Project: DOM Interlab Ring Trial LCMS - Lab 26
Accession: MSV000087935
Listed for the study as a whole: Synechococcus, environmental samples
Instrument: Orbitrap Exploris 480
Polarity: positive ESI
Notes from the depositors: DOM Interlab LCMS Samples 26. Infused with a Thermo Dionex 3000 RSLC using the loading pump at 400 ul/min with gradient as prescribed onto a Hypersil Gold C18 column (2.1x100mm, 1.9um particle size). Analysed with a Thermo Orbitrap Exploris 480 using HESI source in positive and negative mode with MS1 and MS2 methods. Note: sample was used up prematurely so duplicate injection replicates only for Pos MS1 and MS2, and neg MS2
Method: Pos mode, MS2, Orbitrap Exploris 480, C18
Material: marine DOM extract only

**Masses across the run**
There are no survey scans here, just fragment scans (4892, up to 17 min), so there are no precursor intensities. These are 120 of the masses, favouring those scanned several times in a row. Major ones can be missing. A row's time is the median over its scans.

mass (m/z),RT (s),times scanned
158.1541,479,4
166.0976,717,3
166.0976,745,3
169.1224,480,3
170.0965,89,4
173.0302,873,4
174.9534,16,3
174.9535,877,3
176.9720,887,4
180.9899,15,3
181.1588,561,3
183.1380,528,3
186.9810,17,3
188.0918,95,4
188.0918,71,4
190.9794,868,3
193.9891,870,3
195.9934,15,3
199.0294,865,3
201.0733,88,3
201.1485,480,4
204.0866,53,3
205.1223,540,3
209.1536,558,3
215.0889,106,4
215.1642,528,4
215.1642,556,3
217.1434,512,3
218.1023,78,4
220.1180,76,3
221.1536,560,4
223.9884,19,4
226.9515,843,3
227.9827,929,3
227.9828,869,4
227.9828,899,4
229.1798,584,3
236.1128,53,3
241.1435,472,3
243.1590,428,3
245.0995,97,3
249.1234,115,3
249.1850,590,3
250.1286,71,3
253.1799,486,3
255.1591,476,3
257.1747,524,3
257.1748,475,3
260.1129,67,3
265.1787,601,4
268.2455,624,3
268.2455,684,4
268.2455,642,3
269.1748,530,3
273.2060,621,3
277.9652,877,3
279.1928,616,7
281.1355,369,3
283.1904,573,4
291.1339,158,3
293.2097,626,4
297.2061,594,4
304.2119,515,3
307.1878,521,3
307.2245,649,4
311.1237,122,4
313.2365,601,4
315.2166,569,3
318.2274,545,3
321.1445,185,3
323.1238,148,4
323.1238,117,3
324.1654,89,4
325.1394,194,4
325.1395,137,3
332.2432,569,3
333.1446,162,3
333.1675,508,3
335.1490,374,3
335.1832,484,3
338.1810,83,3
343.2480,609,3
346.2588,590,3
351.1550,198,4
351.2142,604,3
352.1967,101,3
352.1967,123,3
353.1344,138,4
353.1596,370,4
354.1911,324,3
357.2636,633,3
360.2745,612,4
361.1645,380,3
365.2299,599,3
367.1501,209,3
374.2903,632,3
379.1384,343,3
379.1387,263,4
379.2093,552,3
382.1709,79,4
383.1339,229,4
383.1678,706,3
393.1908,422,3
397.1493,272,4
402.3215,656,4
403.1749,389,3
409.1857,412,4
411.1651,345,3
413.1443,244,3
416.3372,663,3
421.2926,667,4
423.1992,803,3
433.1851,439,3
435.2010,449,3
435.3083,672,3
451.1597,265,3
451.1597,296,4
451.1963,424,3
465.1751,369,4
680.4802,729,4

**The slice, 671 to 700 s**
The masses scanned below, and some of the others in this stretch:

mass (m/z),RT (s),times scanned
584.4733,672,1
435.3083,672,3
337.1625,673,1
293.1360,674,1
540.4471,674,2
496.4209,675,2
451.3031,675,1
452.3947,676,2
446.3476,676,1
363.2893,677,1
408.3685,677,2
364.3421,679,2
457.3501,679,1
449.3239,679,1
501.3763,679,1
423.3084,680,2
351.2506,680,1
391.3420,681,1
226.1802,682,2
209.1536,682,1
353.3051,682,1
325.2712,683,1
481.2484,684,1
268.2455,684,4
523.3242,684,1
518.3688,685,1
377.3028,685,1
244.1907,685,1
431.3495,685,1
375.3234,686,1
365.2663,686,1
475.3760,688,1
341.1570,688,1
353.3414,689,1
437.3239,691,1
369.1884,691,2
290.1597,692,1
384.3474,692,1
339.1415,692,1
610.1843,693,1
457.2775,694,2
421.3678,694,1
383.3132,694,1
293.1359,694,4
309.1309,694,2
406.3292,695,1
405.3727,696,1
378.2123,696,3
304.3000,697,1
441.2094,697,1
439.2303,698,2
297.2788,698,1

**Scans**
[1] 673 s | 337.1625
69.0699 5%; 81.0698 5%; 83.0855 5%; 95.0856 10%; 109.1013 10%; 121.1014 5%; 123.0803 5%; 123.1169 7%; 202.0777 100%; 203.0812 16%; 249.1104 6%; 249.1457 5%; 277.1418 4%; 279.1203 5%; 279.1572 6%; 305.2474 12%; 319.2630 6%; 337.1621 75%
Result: Best ion formula, uncertain: C16H26NaO6+.

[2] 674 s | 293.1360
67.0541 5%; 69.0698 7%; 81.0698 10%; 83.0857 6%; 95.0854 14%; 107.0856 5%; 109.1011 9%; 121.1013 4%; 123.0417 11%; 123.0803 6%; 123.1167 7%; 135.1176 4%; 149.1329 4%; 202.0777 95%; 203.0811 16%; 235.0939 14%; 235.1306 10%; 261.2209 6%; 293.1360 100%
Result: Best ion formula, uncertain: C14H22NaO5+. This spectrum alone may not be enough to confirm it.

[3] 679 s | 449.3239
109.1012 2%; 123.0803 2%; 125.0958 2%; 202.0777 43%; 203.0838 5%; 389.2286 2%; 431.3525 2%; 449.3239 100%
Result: Best ion formula, uncertain: C25H46NaO5+. Another ion of the same compound would help confirm this.

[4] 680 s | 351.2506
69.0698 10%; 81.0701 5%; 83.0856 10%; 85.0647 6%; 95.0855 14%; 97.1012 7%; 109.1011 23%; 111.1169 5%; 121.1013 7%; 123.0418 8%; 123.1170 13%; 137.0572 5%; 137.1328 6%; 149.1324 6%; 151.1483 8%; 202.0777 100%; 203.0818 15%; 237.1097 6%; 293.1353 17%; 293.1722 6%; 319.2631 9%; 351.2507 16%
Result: Small ions: 151.1483 C11H19+, 149.1324 C11H17+, 137.1328 C10H17+, 123.1170 C9H15+, 121.1013 C9H13+, 109.1011 C8H13+, 97.1012 C7H13+, 95.0855 C7H11+, 85.0647 C5H9O+, 83.0856 C6H11+, 81.0701 C6H9+, 69.0698 C5H9+. No confident formula. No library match.

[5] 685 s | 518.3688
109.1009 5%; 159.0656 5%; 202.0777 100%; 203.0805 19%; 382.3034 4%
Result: Tentatively 2,3-diacetyloxypropyl 9-acetyloxyoctadecanoate, CCCCCCCCCC(CCCCCCCC(=O)OCC(COC(C)=O)OC(C)=O)OC(C)=O or a related isomer (C27H48O8, [M+NH4]+). Another ion of the same compound would help confirm this. Estimated probability 0.52.
Peaks: m/z 109.1009 C8H13+; m/z 159.0656 C7H11O4+

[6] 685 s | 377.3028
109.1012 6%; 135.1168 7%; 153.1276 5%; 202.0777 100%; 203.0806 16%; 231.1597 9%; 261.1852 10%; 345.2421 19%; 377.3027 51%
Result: Small ions: 135.1168 C10H15+, 109.1012 C8H13+. No confident formula. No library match.

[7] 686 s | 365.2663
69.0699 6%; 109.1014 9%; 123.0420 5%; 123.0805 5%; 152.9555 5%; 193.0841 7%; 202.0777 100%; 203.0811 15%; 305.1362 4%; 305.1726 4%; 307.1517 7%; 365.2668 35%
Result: Small ions: 109.1014 C8H13+, 69.0699 C5H9+. No confident formula. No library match.

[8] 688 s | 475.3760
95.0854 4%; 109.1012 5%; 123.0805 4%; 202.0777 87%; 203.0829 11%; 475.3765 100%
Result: Small ions: 123.0805 C8H11O+, 109.1012 C8H13+. Tentative formulas, best first: C28H52NaO4+, score 0.23. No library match.

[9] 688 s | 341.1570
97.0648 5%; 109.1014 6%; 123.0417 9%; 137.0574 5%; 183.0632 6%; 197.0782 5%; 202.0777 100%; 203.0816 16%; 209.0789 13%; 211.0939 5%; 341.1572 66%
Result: Best ion formula, uncertain: C15H26NaO7+. This spectrum alone may not be enough to confirm it.

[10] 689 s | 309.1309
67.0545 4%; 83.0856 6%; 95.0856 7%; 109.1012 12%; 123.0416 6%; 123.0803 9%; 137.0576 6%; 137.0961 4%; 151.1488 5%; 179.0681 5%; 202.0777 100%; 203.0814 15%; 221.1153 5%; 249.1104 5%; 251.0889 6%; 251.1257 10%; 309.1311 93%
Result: Best ion formula, uncertain: C14H22NaO6+.

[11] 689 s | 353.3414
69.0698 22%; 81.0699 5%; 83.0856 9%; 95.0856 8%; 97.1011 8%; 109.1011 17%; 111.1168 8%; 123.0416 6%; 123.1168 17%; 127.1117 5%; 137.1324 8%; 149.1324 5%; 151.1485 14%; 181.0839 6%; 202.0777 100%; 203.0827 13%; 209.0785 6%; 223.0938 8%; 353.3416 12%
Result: C23H45O2+; most likely C23H44O2 as [M+H]+. No structure assigned.

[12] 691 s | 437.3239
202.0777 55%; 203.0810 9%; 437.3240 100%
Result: Tentative formulas, best first: C30H45S+, score 0.12. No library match.

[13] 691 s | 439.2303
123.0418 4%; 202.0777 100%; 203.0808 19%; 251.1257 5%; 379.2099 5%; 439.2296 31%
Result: Best ion formula, uncertain: C21H36NaO8+. Estimated probability 0.75.
Peaks: m/z 123.0418 C5H8NaO2+; m/z 251.1257 C12H20NaO4+; m/z 379.2099 C19H32NaO6+; m/z 439.2296 C21H36NaO8+ (precursor)

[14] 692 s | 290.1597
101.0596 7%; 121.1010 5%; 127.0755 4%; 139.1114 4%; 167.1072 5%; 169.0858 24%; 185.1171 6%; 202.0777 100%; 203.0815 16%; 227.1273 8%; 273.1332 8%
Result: Best ion formula, uncertain: C13H24NO6+. Much of the strong signal is not assigned to this ion.

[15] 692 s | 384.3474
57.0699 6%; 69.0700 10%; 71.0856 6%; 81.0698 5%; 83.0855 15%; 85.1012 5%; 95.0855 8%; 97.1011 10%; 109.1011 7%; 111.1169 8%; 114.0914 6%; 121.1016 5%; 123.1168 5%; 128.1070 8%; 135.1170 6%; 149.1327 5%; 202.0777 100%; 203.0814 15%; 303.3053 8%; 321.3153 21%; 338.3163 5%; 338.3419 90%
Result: C23H46NO3+; most likely C23H45NO3 as [M+H]+. No structure assigned. Estimated probability 0.98.
Peaks: m/z 57.0699 C4H9+; m/z 69.0700 C5H9+; m/z 71.0856 C5H11+; m/z 81.0698 C6H9+; m/z 83.0855 C6H11+; m/z 85.1012 C6H13+; m/z 95.0855 C7H11+; m/z 97.1011 C7H13+; m/z 109.1011 C8H13+; m/z 111.1169 C8H15+; m/z 114.0914 C6H12NO+; m/z 121.1016 C9H13+; m/z 123.1168 C9H15+; m/z 128.1070 C7H14NO+; m/z 135.1170 C10H15+; m/z 149.1327 C11H17+; m/z 303.3053 C22H39+; m/z 321.3153 C22H41O+; m/z 338.3419 C22H44NO+

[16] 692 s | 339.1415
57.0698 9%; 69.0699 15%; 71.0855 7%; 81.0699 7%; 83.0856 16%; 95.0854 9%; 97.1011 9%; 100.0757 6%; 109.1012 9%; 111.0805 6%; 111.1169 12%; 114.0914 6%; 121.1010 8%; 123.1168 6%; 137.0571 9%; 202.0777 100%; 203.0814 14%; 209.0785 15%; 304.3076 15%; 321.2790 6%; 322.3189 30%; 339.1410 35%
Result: Best ion formula, uncertain: C15H24NaO7+. A better scan would help confirm this.

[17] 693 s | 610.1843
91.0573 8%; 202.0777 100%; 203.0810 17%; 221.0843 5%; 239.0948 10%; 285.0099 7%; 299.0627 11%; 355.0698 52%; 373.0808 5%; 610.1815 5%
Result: Likely siloxane background ion. Estimated probability 0.95.

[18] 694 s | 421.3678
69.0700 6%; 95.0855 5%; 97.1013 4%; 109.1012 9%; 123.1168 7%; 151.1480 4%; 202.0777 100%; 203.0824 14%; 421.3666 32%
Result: Ion formula C27H49O3+; adduct and structure open.

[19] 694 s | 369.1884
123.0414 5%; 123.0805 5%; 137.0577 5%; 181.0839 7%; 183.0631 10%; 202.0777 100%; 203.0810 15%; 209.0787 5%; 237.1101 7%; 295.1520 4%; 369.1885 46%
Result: Best ion formula, uncertain: C17H30NaO7+.

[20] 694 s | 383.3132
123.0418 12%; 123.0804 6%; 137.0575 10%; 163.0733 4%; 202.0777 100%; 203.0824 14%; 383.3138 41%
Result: Small ions: 123.0804 C8H11O+. Tentative formulas, best first: C21H44NaO4+, score 0.09. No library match.

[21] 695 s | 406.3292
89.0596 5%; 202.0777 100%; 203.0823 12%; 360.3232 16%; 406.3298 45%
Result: Appears at about the same time as scan 15, and together they fit one molecule, C23H45NO3, as [M+H]+ there and [M+Na]+ here. So this ion is probably C23H45NNaO3+.

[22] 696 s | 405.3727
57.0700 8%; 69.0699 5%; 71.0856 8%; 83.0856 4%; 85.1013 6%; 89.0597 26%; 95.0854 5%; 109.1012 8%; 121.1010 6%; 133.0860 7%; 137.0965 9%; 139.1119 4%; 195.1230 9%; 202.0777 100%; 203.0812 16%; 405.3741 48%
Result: Best ion formula, uncertain: C27H49O2+.

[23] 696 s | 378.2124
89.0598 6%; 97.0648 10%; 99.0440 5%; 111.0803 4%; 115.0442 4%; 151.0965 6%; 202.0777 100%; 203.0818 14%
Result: Best ion formula, uncertain: C17H32NO8+. Estimated probability 0.59.
Chance of each structure for C17H28O8 [M+NH4]+: C(OCC(COCC1CO1)(COCC1CO1)COCC1CO1)C1CO1 18%; other 82%
Peaks: m/z 89.0598 C4H9O2+; m/z 97.0648 C6H9O+; m/z 99.0440 C5H7O2+; m/z 111.0803 C7H11O+; m/z 151.0965 C6H15O4+

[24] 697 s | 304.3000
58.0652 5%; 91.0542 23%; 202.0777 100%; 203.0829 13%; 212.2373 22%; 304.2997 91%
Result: Best ion formula, uncertain: C21H38N+.

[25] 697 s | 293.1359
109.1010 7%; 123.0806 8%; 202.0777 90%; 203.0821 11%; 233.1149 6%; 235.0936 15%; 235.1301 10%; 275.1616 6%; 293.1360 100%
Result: Best ion formula, uncertain: C14H22NaO5+. This spectrum alone may not be enough to confirm it.

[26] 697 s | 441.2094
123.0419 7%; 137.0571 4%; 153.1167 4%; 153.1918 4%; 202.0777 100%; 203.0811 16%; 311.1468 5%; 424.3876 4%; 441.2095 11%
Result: Best ion formula, uncertain: C20H34NaO9+. Another ion of the same compound would help confirm this. Estimated probability 0.62.
Peaks: m/z 123.0419 C5H8NaO2+; m/z 137.0571 C6H10NaO2+; m/z 311.1468 C14H24NaO6+; m/z 441.2095 C20H34NaO9+ (precursor)

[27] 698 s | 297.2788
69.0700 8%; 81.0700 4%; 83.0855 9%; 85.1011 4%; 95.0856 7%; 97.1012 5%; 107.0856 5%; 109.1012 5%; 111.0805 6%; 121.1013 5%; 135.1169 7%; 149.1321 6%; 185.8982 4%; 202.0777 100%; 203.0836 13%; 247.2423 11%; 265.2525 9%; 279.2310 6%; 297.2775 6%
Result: C19H37O2+; most likely C19H36O2 as [M+H]+. No structure assigned. Much of the strong signal is not assigned to this ion.

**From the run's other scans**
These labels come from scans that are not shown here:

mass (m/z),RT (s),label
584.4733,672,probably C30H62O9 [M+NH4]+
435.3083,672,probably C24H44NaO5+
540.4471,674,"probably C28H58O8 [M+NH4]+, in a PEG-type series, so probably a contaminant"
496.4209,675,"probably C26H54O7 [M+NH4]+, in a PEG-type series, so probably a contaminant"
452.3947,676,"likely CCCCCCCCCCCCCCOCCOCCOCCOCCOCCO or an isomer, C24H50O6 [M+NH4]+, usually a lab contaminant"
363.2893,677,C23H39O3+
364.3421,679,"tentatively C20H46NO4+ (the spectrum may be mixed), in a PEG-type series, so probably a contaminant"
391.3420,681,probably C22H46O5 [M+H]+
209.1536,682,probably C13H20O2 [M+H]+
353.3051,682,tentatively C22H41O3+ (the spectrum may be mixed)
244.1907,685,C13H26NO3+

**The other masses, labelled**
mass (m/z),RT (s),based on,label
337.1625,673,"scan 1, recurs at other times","tentatively C16H26NaO6+ (perhaps background, or a peak's tail)"
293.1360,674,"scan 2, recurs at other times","tentatively C14H22NaO5+ (perhaps background, or a peak's tail)"
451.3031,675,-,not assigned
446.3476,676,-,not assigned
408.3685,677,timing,probably [M+NH4]+ of the molecule that gives 391.3420 (C22H46O5)
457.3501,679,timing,"probably [M+Na]+ of the molecule that gives 452.3947 (likely CCCCCCCCCCCCCCOCCOCCOCCOCCOCCO or an isomer), usually a lab contaminant"
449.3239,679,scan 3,tentatively C25H46NaO5+
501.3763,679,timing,"probably [M+Na]+ of the molecule that gives 496.4209 (C26H54O7), in a PEG-type series, so probably a contaminant"
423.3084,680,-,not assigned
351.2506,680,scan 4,not assigned
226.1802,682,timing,probably [M+NH4]+ of the molecule that gives 209.1536 (C13H20O2)
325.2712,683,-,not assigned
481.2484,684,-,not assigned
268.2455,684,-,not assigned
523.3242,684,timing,probably [M+Na]+ of the molecule that gives 518.3688 (C27H48O8)
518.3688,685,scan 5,"tentatively 2,3-diacetyloxypropyl 9-acetyloxyoctadecanoate or an isomer, C27H48O8 [M+NH4]+"
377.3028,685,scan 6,not assigned
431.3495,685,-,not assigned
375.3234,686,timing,probably [M+Na]+ of the molecule that gives 353.3414 (C23H44O2)
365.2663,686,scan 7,not assigned
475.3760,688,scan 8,not assigned
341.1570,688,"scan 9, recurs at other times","tentatively C15H26NaO7+ (perhaps background, or a peak's tail)"
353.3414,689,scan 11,probably C23H44O2 [M+H]+
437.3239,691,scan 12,not assigned
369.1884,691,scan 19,tentatively C17H30NaO7+
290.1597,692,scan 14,tentatively C13H24NO6+ (the spectrum may be mixed)
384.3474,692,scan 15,probably C23H45NO3 [M+H]+
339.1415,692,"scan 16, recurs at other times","tentatively C15H24NaO7+ (perhaps background, or a peak's tail)"
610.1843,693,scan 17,probably a siloxane background ion
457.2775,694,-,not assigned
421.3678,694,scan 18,probably C27H49O3+
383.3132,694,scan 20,not assigned
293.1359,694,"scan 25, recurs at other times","tentatively C14H22NaO5+ (perhaps background, or a peak's tail)"
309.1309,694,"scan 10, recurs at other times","tentatively C14H22NaO6+ (perhaps background, or a peak's tail)"
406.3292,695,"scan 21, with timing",probably [M+Na]+ of the molecule that gives 384.3474 (C23H45NO3)
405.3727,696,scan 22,tentatively C27H49O2+
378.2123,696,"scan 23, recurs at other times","tentatively C17H32NO8+ (perhaps background, or a peak's tail)"
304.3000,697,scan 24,tentatively C21H38N+
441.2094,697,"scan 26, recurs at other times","tentatively C20H34NaO9+ (perhaps background, or a peak's tail)"
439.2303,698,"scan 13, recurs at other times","tentatively C21H36NaO8+ (perhaps background, or a peak's tail)"
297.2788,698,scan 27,probably C19H36O2 [M+H]+ (the spectrum may be mixed)

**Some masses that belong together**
- At 675 s, 2 masses probably come from one molecule, C26H54O7, in a PEG-type series, so probably a contaminant: 496.4209 [M+NH4]+ and 501.3763 [M+Na]+.
- At 676 s, 2 masses probably come from one molecule, likely CCCCCCCCCCCCCCOCCOCCOCCOCCOCCO or an isomer (C24H50O6), usually a lab contaminant: 452.3947 [M+NH4]+ and 457.3501 [M+Na]+.
- At 681 s, 2 masses probably come from one molecule, C22H46O5: 391.3420 [M+H]+ and 408.3685 [M+NH4]+.
- At 682 s, 2 masses probably come from one molecule, C13H20O2: 209.1536 [M+H]+ and 226.1802 [M+NH4]+.
- At 685 s, 2 masses probably come from one molecule, tentatively 2,3-diacetyloxypropyl 9-acetyloxyoctadecanoate or an isomer (C27H48O8): 518.3688 [M+NH4]+ and 523.3242 [M+Na]+.
- At 689 s, 2 masses probably come from one molecule, C23H44O2: 353.3414 [M+H]+ and 375.3234 [M+Na]+.
- At 692 s, 2 masses probably come from one molecule, C23H45NO3: 384.3474 [M+H]+ and 406.3292 [M+Na]+.